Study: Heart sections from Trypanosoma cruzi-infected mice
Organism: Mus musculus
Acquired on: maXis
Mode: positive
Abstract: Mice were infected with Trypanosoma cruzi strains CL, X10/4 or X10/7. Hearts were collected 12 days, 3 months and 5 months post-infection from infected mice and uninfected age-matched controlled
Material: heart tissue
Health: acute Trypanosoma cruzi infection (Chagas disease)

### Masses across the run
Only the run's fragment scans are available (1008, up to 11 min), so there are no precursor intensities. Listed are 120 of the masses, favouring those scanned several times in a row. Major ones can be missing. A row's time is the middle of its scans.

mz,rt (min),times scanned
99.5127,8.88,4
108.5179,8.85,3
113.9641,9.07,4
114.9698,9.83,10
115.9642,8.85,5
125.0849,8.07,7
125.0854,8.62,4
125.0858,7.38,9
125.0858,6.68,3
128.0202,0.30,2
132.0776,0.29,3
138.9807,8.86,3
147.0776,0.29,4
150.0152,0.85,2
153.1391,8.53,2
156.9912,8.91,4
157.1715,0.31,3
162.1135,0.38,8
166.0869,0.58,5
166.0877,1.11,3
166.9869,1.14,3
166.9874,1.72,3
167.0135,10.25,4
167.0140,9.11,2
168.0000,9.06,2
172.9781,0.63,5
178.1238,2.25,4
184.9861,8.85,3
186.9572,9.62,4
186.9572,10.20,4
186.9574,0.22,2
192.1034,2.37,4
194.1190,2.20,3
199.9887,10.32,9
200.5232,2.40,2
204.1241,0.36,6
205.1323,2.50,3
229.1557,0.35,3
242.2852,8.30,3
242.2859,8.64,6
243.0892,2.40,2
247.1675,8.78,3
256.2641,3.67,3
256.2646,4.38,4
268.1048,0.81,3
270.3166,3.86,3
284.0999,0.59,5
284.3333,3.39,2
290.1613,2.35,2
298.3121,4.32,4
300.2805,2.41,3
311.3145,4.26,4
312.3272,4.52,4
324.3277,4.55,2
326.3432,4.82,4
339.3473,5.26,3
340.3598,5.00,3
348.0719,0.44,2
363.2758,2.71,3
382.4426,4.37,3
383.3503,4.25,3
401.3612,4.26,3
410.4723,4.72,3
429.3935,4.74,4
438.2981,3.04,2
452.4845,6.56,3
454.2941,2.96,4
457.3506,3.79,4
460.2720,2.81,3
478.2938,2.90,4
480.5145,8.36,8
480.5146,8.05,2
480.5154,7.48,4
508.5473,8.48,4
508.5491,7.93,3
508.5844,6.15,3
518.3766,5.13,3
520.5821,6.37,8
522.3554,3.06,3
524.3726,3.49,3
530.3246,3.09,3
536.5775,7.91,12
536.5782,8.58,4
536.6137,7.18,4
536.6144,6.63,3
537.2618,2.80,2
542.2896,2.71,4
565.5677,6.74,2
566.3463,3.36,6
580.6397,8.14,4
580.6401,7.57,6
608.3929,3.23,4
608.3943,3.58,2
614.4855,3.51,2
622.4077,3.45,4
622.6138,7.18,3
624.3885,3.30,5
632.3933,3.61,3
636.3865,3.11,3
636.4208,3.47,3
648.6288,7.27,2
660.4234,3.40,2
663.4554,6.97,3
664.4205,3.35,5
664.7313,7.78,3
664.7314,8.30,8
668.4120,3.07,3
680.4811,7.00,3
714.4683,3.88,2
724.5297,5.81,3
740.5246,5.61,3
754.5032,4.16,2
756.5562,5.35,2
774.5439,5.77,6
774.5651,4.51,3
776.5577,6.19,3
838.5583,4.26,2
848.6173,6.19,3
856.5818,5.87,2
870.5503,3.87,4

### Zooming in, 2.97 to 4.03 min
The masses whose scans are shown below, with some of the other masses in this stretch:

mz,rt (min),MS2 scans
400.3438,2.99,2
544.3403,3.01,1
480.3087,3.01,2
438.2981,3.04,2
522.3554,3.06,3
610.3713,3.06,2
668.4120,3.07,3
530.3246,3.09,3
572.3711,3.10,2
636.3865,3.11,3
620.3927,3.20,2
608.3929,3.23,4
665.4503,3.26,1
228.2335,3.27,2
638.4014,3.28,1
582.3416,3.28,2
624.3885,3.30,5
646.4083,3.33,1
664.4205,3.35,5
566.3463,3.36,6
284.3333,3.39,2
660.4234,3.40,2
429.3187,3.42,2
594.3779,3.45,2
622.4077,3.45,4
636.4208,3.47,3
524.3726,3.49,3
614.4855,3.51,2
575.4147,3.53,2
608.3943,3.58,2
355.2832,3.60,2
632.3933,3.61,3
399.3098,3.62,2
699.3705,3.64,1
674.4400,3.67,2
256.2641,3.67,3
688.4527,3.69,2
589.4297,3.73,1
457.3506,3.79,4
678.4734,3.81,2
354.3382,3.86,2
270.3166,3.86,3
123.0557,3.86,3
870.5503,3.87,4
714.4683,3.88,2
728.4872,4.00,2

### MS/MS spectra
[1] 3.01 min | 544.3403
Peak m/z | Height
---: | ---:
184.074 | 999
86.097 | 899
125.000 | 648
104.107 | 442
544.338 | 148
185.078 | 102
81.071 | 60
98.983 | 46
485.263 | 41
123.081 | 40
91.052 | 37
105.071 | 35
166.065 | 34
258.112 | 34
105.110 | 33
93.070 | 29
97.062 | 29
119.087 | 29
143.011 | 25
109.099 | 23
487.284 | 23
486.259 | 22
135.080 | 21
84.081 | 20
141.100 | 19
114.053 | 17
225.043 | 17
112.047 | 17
The ion is C26H52NNaO7P+. Confidence 0.98. Class: Glycerophospholipids. Another ion of the same compound would help confirm this.
Peak formulas, by exact mass:
  544.338: C26H52NNaO7P+ (precursor)
  485.263: C23H43NaO7P+ (loss of C3H9N)
  123.081: C8H11O+
  104.107: C5H14NO+
  86.097: C5H12N+
  81.071: C6H9+

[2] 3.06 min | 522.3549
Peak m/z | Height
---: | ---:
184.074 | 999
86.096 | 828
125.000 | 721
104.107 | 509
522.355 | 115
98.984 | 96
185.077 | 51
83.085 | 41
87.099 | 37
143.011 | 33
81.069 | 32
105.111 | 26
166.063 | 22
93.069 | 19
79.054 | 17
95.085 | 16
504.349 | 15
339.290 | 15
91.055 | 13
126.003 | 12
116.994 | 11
Fragments are those of a lysophosphatidylcholine. Mass fits LPC 18:1, C26H52NO7P, as [M+H]+.
Peak formulas, by exact mass:
  522.355: C26H53NO7P+ (precursor)
  104.107: C5H14NO+
  98.984: H4O4P+
  86.096: C5H12N+
  83.085: C6H11+

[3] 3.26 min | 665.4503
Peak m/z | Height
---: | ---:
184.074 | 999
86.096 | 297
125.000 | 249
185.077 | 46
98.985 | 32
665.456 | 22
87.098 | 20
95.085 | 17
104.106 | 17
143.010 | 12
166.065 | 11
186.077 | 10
The ion is C33H66N2O9P+. Confidence 0.97.
Peak formulas, by exact mass:
  665.456: C33H66N2O9P+ (precursor)
  86.096: C5H12N+

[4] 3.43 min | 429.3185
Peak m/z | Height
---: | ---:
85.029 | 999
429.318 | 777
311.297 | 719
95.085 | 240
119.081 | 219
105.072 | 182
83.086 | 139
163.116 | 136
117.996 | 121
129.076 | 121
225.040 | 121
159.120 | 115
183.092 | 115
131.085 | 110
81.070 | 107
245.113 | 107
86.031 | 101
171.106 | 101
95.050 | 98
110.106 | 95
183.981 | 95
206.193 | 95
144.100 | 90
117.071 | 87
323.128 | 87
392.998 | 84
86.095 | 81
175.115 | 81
Small ions: 86.095 C5H12N+, 83.086 C6H11+.

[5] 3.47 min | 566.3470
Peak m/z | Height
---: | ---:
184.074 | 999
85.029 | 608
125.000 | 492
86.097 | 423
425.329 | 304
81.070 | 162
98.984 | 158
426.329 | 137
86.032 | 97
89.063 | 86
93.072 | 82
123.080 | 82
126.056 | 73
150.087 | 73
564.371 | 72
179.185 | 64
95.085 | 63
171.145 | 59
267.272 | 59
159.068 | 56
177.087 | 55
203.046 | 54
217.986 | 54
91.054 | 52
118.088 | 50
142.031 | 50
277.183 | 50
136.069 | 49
The ion is C27H53NO9P+. Confidence 0.94. Class: Glycerophospholipids. A better scan would help confirm this.
Peak formulas, by exact mass:
  425.329: C25H45O5+
  217.986: C6H5NO6P+
  203.046: C8H12O4P+
  126.056: C6H8NO2+
  123.080: C8H11O+
  118.088: C5H12NO2+
  98.984: H4O4P+
  95.085: C7H11+
  93.072: C7H9+
  91.054: C7H7+
  86.097: C5H12N+
  85.029: C4H5O2+
  81.070: C6H9+

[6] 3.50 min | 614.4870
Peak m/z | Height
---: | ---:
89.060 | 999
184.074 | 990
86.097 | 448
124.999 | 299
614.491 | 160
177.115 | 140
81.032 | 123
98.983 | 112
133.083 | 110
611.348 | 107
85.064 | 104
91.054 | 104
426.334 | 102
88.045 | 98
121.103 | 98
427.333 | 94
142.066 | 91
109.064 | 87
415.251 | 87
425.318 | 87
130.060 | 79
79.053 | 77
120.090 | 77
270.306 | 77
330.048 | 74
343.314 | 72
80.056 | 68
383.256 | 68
Small ions: 121.103 C9H13+, 89.060 C4H9O2+, 86.097 C5H12N+. Commonly read as 89.060 (polyethylene glycol unit), though other structures fit.

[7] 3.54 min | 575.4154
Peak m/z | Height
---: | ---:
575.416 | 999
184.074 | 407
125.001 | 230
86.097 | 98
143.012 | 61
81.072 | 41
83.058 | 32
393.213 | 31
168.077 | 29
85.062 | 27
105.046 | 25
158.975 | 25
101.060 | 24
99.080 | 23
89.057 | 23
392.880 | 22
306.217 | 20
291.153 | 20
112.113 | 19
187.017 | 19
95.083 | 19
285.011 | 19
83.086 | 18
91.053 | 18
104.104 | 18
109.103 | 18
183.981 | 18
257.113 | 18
A weak lead: SM 25:2;O2, C30H59N2O6P, [M+H]+. Confidence 0.58.
Peak formulas, by exact mass:
  575.416: C30H60N2O6P+ (precursor)
  393.213: C17H34N2O6P+
  306.217: C15H33NO3P+
  168.077: C5H15NO3P+
  112.113: C7H14N+
  109.103: C8H13+
  101.060: C5H9O2+
  99.080: C6H11O+
  91.053: C7H7+
  86.097: C5H12N+
  83.086: C6H11+
  81.072: C6H9+

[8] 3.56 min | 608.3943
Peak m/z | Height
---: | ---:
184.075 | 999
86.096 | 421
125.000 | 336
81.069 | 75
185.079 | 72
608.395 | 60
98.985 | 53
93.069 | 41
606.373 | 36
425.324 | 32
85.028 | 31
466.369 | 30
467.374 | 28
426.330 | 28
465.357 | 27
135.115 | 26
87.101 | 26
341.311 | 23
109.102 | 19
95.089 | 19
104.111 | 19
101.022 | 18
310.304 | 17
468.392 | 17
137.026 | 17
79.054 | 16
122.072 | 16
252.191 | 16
A weak lead: PC 22:1;O, C30H58NO9P, [M+H]+. Confidence 0.62.
Peak formulas, by exact mass:
  608.395: C30H59NO9P+ (precursor)
  98.985: H4O4P+
  93.069: C7H9+
  86.096: C5H12N+
  81.069: C6H9+

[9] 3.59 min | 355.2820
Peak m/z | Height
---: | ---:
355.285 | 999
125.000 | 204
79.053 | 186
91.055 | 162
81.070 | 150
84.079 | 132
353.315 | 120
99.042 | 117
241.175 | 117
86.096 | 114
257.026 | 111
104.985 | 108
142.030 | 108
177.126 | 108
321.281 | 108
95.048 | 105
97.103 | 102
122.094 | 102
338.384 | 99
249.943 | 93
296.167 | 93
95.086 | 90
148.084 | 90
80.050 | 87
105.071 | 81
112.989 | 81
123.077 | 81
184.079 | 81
Small ions: 97.103 C7H13+, 95.086 C7H11+, 86.096 C5H12N+. Commonly read as 86.096 (leucine or isoleucine immonium), though other structures fit.

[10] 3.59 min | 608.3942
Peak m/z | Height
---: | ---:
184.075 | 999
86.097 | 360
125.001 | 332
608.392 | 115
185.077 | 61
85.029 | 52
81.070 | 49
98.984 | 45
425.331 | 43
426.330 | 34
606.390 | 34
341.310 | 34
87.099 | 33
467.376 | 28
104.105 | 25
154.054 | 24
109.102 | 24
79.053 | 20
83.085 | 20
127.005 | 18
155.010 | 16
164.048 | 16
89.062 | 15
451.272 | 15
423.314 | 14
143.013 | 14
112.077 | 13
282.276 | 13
A weak lead: PC 22:1;O, C30H58NO9P, [M+H]+. Confidence 0.62.
Peak formulas, by exact mass:
  98.984: H4O4P+
  86.097: C5H12N+
  85.029: C4H5O2+
  81.070: C6H9+

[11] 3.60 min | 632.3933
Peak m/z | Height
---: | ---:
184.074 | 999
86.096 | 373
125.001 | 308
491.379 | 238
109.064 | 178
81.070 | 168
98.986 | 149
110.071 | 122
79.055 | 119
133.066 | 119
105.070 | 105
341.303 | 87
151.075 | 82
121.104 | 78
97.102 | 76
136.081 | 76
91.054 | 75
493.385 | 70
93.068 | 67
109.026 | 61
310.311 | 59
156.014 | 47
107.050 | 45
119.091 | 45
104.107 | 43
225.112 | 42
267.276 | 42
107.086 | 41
Tentative composition C32H59NO9P+. Confidence 0.76.
Peak formulas, by exact mass:
  491.379: C30H51O5+
  341.303: C21H41O3+
  310.311: C20H40NO+
  225.112: C12H17O4+
  151.075: C9H11O2+
  133.066: C9H9O+
  109.064: C7H9O+
  107.086: C8H11+
  107.050: C7H7O+
  105.070: C8H9+
  104.107: C5H14NO+
  98.986: H4O4P+
  97.102: C7H13+
  93.068: C7H9+
  91.054: C7H7+
  86.096: C5H12N+
  81.070: C6H9+
  79.055: C6H7+

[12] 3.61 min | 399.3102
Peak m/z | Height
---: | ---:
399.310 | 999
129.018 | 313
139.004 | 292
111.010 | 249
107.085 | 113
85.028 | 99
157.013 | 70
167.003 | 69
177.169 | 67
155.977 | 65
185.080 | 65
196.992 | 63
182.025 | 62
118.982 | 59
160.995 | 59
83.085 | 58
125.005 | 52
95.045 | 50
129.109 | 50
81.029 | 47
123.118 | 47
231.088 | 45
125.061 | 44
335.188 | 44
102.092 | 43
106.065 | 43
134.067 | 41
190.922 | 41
Small ions: 123.118 C9H15+, 83.085 C6H11+.

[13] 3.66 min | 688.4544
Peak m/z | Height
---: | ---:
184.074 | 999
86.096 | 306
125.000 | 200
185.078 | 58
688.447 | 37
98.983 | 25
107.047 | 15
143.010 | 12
Tentative composition C36H67NO9P+. Confidence 0.88. Class: Glycerophospholipids.
Peak formulas, by exact mass:
  86.096: C5H12N+

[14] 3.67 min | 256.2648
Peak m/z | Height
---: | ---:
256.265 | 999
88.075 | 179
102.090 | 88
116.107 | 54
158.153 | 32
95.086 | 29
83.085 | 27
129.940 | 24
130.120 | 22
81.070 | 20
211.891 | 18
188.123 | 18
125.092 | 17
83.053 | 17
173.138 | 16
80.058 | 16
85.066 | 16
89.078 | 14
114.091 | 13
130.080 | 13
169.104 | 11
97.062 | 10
[M+H]+ of C16H33NO; probably Palmitamide, CCCCCCCCCCCCCCCC(N)=O or a near isomer. Confidence 0.73.
Peak formulas, by exact mass:
  256.265: C16H34NO+ (precursor)
  158.153: C9H20NO+ (loss of C7H14)
  116.107: C6H14NO+
  114.091: C6H12NO+
  102.090: C5H12NO+
  95.086: C7H11+
  88.075: C4H10NO+
  85.066: C5H9O+
  83.085: C6H11+
  81.070: C6H9+

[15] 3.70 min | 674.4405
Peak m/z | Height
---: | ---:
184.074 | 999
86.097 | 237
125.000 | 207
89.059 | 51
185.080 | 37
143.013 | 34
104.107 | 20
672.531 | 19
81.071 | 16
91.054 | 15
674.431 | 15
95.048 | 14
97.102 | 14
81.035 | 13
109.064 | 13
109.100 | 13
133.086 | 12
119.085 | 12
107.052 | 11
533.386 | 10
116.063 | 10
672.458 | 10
Tentative composition C35H65NO9P+. Confidence 0.90.
Peak formulas, by exact mass:
  86.097: C5H12N+

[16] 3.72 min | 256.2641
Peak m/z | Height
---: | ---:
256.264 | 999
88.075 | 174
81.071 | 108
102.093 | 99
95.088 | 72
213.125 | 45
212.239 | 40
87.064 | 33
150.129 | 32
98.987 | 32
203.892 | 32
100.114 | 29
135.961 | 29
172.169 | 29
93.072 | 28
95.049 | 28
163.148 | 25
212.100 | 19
Tentative composition C16H34NO+. Confidence 0.75.
Peak formulas, by exact mass:
  256.264: C16H34NO+ (precursor)
  212.239: C14H30N+ (loss of C2H4O)
  172.169: C10H22NO+ (loss of C6H12)
  102.093: C5H12NO+
  100.114: C6H14N+
  93.072: C7H9+
  88.075: C4H10NO+
  81.071: C6H9+

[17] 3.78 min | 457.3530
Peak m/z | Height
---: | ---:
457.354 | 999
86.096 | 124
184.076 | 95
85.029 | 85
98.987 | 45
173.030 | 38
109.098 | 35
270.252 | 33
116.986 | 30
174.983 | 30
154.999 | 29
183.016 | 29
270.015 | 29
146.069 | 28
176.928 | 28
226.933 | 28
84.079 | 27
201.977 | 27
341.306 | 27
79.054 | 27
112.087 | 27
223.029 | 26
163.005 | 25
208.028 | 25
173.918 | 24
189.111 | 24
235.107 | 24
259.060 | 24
Small ions: 86.096 C5H12N+, 85.029 C4H5O2+.

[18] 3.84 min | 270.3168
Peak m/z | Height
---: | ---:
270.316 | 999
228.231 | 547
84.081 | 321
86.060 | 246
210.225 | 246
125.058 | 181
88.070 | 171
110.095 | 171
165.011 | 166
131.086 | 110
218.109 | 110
The ion is C18H40N+. A better scan would help confirm this.

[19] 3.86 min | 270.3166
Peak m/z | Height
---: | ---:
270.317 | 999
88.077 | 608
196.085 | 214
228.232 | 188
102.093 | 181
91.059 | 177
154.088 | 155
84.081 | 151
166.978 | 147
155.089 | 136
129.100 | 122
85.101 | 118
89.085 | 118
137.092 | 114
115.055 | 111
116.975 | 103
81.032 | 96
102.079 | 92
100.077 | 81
The ion is C18H40N+. A better scan would help confirm this.

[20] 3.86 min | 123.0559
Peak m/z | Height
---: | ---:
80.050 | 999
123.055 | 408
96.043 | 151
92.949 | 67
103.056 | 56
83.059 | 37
[M+H]+ of C6H6N2O; a weak lead is Nicotinamide, NC(=O)c1cccnc1 or something close to it. Confidence 0.59. Class: Pyridines and derivatives.
Peak formulas, by exact mass:
  123.055: C6H7N2O+ (precursor)
  96.043: C5H6NO+ (loss of HCN)
  80.050: C5H6N+ (loss of HNCO)
Structure candidates for C6H6N2O [M+H]+, most likely first:
  0.39 Nicotinamide, NC(=O)c1cccnc1
  0.07 Isonicotinamide, NC(=O)c1ccncc1
  0.54 none of these

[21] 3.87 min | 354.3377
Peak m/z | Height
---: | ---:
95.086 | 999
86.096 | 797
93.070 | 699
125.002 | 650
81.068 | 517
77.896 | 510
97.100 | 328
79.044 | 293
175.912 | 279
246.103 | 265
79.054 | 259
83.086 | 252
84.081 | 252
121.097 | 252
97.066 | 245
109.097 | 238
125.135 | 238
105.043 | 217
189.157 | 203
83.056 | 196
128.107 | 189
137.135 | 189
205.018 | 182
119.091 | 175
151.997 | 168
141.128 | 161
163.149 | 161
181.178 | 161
Tentative composition C22H44NO2+. Confidence 0.73.
Peak formulas, by exact mass:
  163.149: C12H19+
  141.128: C9H17O+
  97.100: C7H13+
  97.066: C6H9O+
  95.086: C7H11+
  93.070: C7H9+
  83.086: C6H11+
  81.068: C6H9+
  79.054: C6H7+

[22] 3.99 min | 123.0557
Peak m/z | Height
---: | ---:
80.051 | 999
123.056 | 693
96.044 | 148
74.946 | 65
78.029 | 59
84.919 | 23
Likely Nicotinamide, NC(=O)c1cccnc1 (C6H6N2O, [M+H]+). Confidence 0.86.
Peak formulas, by exact mass:
  123.056: C6H7N2O+ (precursor)
  96.044: C5H6NO+ (loss of HCN)
  80.051: C5H6N+ (loss of HNCO)
Structure candidates for C6H6N2O [M+H]+, most likely first:
  0.86 Nicotinamide, NC(=O)c1cccnc1
  0.14 none of these

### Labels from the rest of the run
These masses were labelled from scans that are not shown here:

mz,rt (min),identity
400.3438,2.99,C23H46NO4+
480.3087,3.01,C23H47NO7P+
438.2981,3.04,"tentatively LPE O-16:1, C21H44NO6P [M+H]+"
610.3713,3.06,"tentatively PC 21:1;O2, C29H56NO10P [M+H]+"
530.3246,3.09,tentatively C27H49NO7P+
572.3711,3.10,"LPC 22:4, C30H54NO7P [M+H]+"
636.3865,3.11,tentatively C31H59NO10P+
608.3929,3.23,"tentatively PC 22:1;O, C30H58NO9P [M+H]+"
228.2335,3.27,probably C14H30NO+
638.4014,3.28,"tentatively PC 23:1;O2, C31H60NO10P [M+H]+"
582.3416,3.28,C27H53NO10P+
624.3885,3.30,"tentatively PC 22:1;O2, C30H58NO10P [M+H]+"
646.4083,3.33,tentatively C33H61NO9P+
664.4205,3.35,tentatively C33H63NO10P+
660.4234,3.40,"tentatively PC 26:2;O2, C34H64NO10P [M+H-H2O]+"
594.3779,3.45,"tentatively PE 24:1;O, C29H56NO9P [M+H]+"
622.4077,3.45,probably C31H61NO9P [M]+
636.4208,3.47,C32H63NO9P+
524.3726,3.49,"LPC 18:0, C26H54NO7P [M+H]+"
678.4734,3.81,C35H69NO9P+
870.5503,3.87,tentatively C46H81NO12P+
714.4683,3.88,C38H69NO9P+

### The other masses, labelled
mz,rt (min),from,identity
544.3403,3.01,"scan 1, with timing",probably [M+Na]+ of the molecule that gives 522.3554 (LPC 18:1)
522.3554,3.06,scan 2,"LPC 18:1, C26H52NO7P [M+H]+"
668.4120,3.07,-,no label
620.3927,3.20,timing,probably [M+H-H2O]+ of the molecule that gives 638.4014 (tentatively PC 23:1;O2)
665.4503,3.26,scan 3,C33H66N2O9P+
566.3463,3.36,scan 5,probably C27H53NO9P+
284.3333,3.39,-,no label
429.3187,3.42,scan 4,no label
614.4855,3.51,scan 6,no label
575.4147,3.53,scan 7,"tentatively SM 25:2;O2, C30H59N2O6P [M+H]+"
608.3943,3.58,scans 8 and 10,"tentatively PC 22:1;O, C30H58NO9P [M+H]+"
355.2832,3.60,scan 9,no label
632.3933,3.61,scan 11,tentatively C32H59NO9P+
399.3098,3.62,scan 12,no label
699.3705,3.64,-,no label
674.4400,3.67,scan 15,tentatively C35H65NO9P+
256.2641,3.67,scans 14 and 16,"likely Palmitamide or an isomer, C16H33NO [M+H]+, usually a lab contaminant"
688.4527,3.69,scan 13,tentatively C36H67NO9P+
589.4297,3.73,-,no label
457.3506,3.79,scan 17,no label
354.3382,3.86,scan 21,tentatively C22H44NO2+
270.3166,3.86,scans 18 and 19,probably C18H40N+
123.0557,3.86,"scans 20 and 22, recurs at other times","likely Nicotinamide, C6H6N2O [M+H]+ (perhaps background, or a peak's tail)"
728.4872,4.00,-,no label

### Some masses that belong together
- At 3.06 min, 2 masses probably come from one molecule, LPC 18:1 (C26H52NO7P): 522.3554 [M+H]+ and 544.3403 [M+Na]+.
- At 3.28 min, 2 masses probably come from one molecule, tentatively PC 23:1;O2 (C31H60NO10P): 638.4014 [M+H]+ and 620.3927 [M+H-H2O]+.